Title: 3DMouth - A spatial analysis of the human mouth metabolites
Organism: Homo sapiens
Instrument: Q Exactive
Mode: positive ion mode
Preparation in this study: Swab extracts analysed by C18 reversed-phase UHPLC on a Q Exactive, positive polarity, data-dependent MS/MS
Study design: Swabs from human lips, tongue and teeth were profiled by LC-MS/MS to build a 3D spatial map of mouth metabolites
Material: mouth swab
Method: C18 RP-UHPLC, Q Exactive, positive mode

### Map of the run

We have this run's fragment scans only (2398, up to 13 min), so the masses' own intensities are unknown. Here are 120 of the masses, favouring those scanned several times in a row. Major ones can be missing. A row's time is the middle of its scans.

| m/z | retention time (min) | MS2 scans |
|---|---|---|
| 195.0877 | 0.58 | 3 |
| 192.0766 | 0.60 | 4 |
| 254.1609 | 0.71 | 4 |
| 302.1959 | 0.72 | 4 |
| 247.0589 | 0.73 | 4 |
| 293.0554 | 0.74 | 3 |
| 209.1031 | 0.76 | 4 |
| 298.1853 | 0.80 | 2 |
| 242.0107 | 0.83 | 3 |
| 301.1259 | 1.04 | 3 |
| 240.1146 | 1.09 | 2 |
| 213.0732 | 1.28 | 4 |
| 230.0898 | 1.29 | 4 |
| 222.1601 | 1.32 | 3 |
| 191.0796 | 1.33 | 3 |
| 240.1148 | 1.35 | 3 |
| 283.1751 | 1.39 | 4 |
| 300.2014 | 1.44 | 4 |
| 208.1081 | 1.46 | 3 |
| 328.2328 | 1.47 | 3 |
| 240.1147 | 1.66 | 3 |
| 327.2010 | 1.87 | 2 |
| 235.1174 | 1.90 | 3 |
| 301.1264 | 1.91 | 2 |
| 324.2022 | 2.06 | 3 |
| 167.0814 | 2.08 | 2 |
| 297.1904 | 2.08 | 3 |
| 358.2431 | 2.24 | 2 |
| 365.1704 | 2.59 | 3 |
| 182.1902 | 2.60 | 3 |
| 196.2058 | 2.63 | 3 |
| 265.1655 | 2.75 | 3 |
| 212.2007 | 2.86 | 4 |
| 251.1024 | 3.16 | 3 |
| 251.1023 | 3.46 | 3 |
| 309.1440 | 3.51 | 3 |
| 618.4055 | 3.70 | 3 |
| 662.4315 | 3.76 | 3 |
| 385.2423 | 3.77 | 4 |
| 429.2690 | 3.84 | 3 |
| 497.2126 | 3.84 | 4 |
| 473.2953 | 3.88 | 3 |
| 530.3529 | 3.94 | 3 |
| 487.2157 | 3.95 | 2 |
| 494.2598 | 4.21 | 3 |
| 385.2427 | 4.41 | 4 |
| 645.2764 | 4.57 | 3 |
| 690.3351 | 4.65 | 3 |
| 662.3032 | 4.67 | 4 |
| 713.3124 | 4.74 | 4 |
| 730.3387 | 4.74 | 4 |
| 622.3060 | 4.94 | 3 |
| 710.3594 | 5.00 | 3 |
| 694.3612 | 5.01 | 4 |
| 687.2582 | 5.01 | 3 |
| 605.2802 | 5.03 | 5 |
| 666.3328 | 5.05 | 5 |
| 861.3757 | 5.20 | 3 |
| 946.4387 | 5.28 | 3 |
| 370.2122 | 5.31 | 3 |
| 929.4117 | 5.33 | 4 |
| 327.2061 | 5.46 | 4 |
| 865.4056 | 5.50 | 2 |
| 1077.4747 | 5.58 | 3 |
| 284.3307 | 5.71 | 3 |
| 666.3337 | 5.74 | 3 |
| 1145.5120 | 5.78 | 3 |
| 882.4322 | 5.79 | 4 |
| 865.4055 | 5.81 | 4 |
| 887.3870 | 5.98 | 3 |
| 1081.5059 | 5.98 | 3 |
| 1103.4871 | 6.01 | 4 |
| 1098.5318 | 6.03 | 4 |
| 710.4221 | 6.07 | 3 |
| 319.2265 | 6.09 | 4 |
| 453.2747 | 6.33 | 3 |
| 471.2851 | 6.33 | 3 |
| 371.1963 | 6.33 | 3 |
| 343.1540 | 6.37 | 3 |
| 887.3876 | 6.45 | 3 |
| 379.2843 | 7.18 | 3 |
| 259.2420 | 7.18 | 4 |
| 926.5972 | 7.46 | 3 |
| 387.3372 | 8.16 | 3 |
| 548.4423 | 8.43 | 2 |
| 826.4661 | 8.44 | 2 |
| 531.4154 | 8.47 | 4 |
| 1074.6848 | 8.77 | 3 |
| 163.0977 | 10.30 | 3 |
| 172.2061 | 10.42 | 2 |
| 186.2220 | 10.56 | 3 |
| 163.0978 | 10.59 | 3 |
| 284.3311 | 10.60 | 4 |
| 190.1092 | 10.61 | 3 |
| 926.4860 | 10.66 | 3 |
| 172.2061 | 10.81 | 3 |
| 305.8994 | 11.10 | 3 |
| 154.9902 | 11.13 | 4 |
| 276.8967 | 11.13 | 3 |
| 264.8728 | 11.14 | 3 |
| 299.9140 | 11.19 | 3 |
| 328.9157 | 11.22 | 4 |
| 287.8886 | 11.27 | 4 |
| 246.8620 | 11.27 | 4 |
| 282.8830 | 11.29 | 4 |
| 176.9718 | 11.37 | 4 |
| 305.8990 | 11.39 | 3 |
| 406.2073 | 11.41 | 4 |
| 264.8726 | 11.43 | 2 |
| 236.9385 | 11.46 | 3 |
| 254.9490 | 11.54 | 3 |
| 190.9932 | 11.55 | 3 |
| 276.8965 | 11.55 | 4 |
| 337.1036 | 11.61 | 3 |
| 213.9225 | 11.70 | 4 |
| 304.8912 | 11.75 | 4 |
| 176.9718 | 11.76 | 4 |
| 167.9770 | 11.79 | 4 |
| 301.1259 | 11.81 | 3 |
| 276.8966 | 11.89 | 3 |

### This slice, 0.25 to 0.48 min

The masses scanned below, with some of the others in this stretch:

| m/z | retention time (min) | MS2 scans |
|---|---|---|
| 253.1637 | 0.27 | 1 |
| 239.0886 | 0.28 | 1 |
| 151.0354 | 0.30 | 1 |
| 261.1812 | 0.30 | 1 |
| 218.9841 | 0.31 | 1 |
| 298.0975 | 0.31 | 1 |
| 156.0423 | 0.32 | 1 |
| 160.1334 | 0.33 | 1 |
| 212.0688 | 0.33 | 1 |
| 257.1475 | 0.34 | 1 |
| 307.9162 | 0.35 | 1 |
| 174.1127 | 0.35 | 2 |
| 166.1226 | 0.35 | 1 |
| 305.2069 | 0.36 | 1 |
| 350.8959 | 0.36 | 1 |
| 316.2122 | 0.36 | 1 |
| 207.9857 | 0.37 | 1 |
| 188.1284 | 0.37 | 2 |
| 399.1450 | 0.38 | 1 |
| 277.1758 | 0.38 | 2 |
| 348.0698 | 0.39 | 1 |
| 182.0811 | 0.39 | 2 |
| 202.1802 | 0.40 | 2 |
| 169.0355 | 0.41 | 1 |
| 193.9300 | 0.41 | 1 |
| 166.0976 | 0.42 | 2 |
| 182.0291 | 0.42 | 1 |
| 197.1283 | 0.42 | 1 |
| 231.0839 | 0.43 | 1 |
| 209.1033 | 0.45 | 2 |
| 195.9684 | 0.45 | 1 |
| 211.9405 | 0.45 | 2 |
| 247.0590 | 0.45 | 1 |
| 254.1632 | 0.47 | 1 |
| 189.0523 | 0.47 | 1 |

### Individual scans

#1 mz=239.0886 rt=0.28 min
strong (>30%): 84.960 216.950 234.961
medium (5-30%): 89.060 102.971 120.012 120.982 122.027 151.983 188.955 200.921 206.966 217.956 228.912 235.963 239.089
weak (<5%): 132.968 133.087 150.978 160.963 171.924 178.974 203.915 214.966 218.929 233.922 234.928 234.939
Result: Ion formula C10H16NaO5+; adduct and structure open. This ion alone may not settle the call. Some main peaks are unassigned, so the spectrum may be mixed.

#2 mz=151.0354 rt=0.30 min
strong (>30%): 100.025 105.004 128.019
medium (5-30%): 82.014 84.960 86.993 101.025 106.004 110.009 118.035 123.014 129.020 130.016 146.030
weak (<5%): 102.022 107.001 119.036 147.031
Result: Probably not a sample metabolite as such: magnesium adduct ion, MgC5H7N2O2+. Confidence 0.79.

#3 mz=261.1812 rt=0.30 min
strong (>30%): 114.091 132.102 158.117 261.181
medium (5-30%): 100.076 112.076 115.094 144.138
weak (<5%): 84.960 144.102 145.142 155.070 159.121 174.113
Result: Tentative composition C12H25N2O4+. Confidence 0.85.
Peak assignments:
- 100.076 C5H10NO+
- 112.076 C6H10NO+
- 114.091 C6H12NO+
- 132.102 C6H14NO2+
- 144.138 C8H18NO+
- 158.117 C8H16NO2+
- 261.181 C12H25N2O4+ precursor

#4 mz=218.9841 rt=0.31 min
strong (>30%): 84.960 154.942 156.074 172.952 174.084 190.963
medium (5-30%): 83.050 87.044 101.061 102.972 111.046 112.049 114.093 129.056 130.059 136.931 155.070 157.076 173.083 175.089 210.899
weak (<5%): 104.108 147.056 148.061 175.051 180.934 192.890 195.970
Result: Reads as inorganic or metal-containing ion. This scan alone may not settle the call. Confidence 0.78.

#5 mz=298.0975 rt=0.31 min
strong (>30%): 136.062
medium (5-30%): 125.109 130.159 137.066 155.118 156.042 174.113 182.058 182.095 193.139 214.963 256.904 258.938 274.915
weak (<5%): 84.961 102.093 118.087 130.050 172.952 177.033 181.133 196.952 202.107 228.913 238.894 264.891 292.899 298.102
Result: Tentatively 5'-methylthioadenosine, CSCC1OC(n2cnc3c(N)ncnc32)C(O)C1O (C11H15N5O3S, [M+H]+). Confidence 0.52.
Peak assignments:
- 136.062 C5H6N5+
- 155.118 C8H15N2O+
- 177.033 C5H9N2O3S+
Structure candidates for C11H15N5O3S [M+H]+, most likely first:
- 0.52 5'-methylthioadenosine, CSCC1OC(n2cnc3c(N)ncnc32)C(O)C1O
- 0.07 CSC1C(O)C(CO)OC1n1cnc2c(N)ncnc21
- 0.41 none of these

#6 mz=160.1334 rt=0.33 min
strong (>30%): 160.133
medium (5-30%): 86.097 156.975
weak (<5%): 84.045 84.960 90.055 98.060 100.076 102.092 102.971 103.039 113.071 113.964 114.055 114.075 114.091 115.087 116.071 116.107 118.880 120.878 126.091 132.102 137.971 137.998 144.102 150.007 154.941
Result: Ion formula C8H18NO2+; adduct and structure open. This scan alone may not settle the call.

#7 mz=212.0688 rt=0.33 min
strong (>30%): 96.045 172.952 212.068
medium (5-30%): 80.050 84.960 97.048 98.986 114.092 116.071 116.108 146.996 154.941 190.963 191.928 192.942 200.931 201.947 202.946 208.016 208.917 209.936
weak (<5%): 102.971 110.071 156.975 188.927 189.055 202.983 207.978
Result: Tentative composition C8H15KNO3+. This ion alone may not settle the call.

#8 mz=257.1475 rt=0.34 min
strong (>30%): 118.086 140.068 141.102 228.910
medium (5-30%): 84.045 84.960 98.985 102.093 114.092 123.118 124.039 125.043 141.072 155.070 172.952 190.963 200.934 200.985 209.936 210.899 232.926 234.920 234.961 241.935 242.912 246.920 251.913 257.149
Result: Ion formula C10H22N2NaO4+; adduct and structure open. This ion alone may not settle the call. Confidence 0.90.
Peak assignments:
- 84.045 C4H6NO+
- 114.092 C6H12NO+
- 118.086 C5H12NO2+
- 124.039 C6H6NO2+
- 140.068 C5H11NNaO2+
- 141.102 C7H13N2O+
- 257.149 C10H22N2NaO4+ precursor

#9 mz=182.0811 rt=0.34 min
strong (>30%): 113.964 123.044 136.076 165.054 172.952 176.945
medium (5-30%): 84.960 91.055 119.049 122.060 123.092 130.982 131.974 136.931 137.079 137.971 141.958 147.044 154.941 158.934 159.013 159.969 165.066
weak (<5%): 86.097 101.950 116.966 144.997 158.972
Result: Ion formula C9H12NO3+; adduct and structure open. Some main peaks are unassigned, so the spectrum may be mixed.

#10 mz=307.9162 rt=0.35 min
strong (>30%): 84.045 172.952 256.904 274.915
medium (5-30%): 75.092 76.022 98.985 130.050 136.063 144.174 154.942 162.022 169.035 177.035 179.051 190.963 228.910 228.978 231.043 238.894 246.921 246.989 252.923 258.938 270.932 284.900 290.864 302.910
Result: Low-mass fragments fit 84.045 C4H6NO+, 75.092 C3H11N2+.

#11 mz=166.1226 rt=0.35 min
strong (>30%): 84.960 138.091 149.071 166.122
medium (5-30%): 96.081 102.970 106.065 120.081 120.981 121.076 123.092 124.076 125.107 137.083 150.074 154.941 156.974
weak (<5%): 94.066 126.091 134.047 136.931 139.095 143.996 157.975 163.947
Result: Ion formula C10H16NO+; adduct and structure open. Some main peaks are unassigned, so the spectrum may be mixed.

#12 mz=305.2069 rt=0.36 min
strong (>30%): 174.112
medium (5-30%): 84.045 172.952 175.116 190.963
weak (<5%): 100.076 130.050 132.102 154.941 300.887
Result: Tentative composition C14H29N2O5+. Confidence 0.55.
Peak assignments:
- 84.045 C4H6NO+
- 130.050 C5H8NO3+
- 174.112 C8H16NO3+

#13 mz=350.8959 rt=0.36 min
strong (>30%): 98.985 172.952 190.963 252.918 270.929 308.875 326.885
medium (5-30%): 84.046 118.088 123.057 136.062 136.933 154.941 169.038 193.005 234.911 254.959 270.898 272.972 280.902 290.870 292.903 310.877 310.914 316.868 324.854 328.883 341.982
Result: Reads as inorganic or metal-containing ion. Confidence 0.80.

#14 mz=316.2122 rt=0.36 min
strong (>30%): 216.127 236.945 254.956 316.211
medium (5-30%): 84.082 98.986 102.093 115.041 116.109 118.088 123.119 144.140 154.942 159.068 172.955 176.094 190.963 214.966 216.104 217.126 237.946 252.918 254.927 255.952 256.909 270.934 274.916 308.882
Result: Ion formula C16H30NO5+; adduct and structure open. This scan alone may not settle the call. Some main peaks are unassigned, so the spectrum may be mixed.

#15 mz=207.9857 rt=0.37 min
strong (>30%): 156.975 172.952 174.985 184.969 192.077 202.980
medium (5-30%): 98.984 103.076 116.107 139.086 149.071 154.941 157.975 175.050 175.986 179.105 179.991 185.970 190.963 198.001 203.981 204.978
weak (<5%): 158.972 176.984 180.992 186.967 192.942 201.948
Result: Reads as inorganic or metal-containing ion. Confidence 0.80.

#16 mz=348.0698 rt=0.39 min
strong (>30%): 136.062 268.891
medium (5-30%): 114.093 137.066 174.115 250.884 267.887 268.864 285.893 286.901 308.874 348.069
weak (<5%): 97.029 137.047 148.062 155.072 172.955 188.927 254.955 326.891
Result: Tentatively adenosine 5'-monophosphate, Nc1ncnc2c1ncn2C1OC(COP(=O)(O)O)C(O)C1O (C10H14N5O7P, [M+H]+). Some main peaks are unassigned, so the spectrum may be mixed.

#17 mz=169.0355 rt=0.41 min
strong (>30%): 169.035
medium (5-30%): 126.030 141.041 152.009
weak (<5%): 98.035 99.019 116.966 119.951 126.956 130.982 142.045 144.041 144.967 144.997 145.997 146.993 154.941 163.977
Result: Tentatively Uric acid, O=c1[nH]c(=O)c2[nH]c(O)nc2[nH]1 (C5H4N4O3, [M+H]+). Confidence 0.58. Likely class: Imidazopyrimidines. This scan alone may not settle the call.
Peak assignments:
- 98.035 C3H4N3O+ (loss of C2HNO2)
- 126.030 C4H4N3O2+ (loss of HNCO)
- 141.041 C4H5N4O2+ (loss of CO)
- 169.035 C5H5N4O3+ precursor
Structure candidates for C5H4N4O3 [M+H]+, most likely first:
- 0.58 Uric acid, O=c1[nH]c(=O)c2[nH]c(O)nc2[nH]1
- 0.11 2,4-dihydro-1H-pyrazolo[4,3-d]pyrimidine-3,5,7-trione, O=c1[nH]c(=O)c2[nH][nH]c(=O)c2[nH]1
- 0.31 none of these

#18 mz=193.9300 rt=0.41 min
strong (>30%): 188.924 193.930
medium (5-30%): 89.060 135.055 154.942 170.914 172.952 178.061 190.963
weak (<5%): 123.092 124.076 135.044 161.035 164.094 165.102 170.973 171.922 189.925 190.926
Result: Probably not a sample metabolite as such: iron adduct ion, FeC3H5NO3Cl+. Confidence 0.96.

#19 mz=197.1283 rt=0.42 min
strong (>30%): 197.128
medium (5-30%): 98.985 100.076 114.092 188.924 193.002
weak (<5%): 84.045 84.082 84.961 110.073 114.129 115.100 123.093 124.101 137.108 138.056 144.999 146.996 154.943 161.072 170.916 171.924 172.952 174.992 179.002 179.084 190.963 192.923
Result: Tentative composition C10H17N2O2+.

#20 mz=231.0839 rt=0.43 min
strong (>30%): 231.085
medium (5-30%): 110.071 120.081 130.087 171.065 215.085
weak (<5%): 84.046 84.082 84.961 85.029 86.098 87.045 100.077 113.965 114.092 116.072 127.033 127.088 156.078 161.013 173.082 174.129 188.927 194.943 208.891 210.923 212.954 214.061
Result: Tentative composition C9H12N4NaO2+. This ion alone may not settle the call. Confidence 0.50.
Peak assignments:
- 84.046 C4H6NO+
- 84.082 C5H10N+
- 85.029 C4H5O2+
- 87.045 C4H7O2+
- 100.077 C5H10NO+
- 110.071 C5H8N3+
- 114.092 C6H12NO+
- 116.072 C5H10NO2+
- 120.081 C8H10N+
- 127.088 C6H11N2O+
- 171.065 C7H8N4Na+ (loss of C2H4O2)
- 173.082 C9H9N4+
- 231.085 C9H12N4NaO2+ precursor

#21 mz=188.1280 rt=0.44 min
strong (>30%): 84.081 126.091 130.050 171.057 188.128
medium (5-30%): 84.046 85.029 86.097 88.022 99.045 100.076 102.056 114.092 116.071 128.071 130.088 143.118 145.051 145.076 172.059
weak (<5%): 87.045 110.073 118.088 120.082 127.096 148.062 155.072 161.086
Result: Tentative composition C9H18NO3+. Confidence 0.82.
Peak assignments:
- 84.046 C4H6NO+
- 84.081 C5H10N+
- 85.029 C4H5O2+
- 86.097 C5H12N+
- 99.045 C5H7O2+ (loss of C4H11NO)
- 100.076 C5H10NO+ (loss of C4H8O2)
- 102.056 C4H8NO2+ (loss of C5H10O)
- 114.092 C6H12NO+ (loss of C3H6O2)
- 116.071 C5H10NO2+ (loss of C4H8O)
- 126.091 C7H12NO+ (loss of C2H6O2)
- 128.071 C6H10NO2+ (loss of C3H8O)
- 130.050 C5H8NO3+ (loss of C4H10)
- 188.128 C9H18NO3+ precursor

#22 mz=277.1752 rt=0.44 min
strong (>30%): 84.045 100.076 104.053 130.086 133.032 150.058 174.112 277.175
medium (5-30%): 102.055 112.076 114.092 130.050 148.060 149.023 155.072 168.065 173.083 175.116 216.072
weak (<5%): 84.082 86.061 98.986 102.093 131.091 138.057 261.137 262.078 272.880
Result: Ion C12H25N2O5+, likely [M+H]+ of C12H24N2O5; structure open. Confidence 0.86. Likely class: Oxazinanes. This scan alone may not settle the call.
Peak assignments:
- 84.045 C4H6NO+
- 100.076 C5H10NO+
- 102.055 C4H8NO2+
- 102.093 C5H12NO+
- 112.076 C6H10NO+
- 114.092 C6H12NO+
- 130.050 C5H8NO3+
- 130.086 C6H12NO2+
- 148.060 C5H10NO4+
- 149.023 C8H5O3+
- 174.112 C8H16NO3+
- 277.175 C12H25N2O5+ precursor
Structure candidates for C12H24N2O5 [M+H]+, most likely first:
- 0.13 [O-][N+]1(CCOCC[N+]2([O-])CCOCC2)CCOCC1 (in silico)
- 0.03 4-[2-(2-morpholin-4-yloxyethoxy)ethoxy]morpholine, C(CON1CCOCC1)OCCON1CCOCC1
- 0.84 none of these

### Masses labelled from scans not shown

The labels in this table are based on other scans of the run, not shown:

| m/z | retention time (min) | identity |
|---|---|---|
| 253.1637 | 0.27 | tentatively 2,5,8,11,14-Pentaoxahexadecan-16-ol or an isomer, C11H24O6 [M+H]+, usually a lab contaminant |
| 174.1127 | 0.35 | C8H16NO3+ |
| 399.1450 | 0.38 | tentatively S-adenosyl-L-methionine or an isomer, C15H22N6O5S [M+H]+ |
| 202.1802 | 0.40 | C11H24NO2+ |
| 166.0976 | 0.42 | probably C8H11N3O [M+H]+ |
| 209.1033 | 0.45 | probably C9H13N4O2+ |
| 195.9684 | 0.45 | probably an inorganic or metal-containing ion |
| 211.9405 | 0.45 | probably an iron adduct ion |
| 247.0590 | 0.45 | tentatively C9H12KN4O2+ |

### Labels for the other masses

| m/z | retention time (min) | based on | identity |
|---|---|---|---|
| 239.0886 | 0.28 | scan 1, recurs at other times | probably C10H16NaO5+ (the spectrum may be mixed) (perhaps background, or a peak's tail) |
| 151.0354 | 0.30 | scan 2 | probably a magnesium adduct ion |
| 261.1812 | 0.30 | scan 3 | tentatively C12H25N2O4+ |
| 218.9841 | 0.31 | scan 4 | probably an inorganic or metal-containing ion |
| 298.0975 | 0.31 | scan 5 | tentatively 5'-methylthioadenosine, C11H15N5O3S [M+H]+ |
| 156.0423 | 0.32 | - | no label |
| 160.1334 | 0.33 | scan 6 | probably C8H18NO2+ |
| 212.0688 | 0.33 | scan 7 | tentatively C8H15KNO3+ |
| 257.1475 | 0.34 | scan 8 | probably C10H22N2NaO4+ |
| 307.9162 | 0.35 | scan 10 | no label |
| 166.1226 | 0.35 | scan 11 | probably C10H16NO+ (the spectrum may be mixed) |
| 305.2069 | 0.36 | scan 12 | tentatively C14H29N2O5+ |
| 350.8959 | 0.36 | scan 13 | probably an inorganic or metal-containing ion |
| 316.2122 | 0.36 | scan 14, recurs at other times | probably C16H30NO5+ (the spectrum may be mixed) (perhaps background, or a peak's tail) |
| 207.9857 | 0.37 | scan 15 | probably an inorganic or metal-containing ion |
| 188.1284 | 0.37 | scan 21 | tentatively C9H18NO3+ |
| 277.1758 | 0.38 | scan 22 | probably C12H24N2O5 [M+H]+ |
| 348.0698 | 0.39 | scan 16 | tentatively adenosine 5'-monophosphate, C10H14N5O7P [M+H]+ (the spectrum may be mixed) |
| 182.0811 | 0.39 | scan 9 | probably C9H12NO3+ (the spectrum may be mixed) |
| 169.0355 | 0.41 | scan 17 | tentatively Uric acid, C5H4N4O3 [M+H]+ |
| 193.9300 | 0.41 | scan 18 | probably an iron adduct ion |
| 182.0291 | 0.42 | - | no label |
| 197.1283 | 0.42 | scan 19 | tentatively C10H17N2O2+ |
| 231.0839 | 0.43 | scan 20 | tentatively C9H12N4NaO2+ |
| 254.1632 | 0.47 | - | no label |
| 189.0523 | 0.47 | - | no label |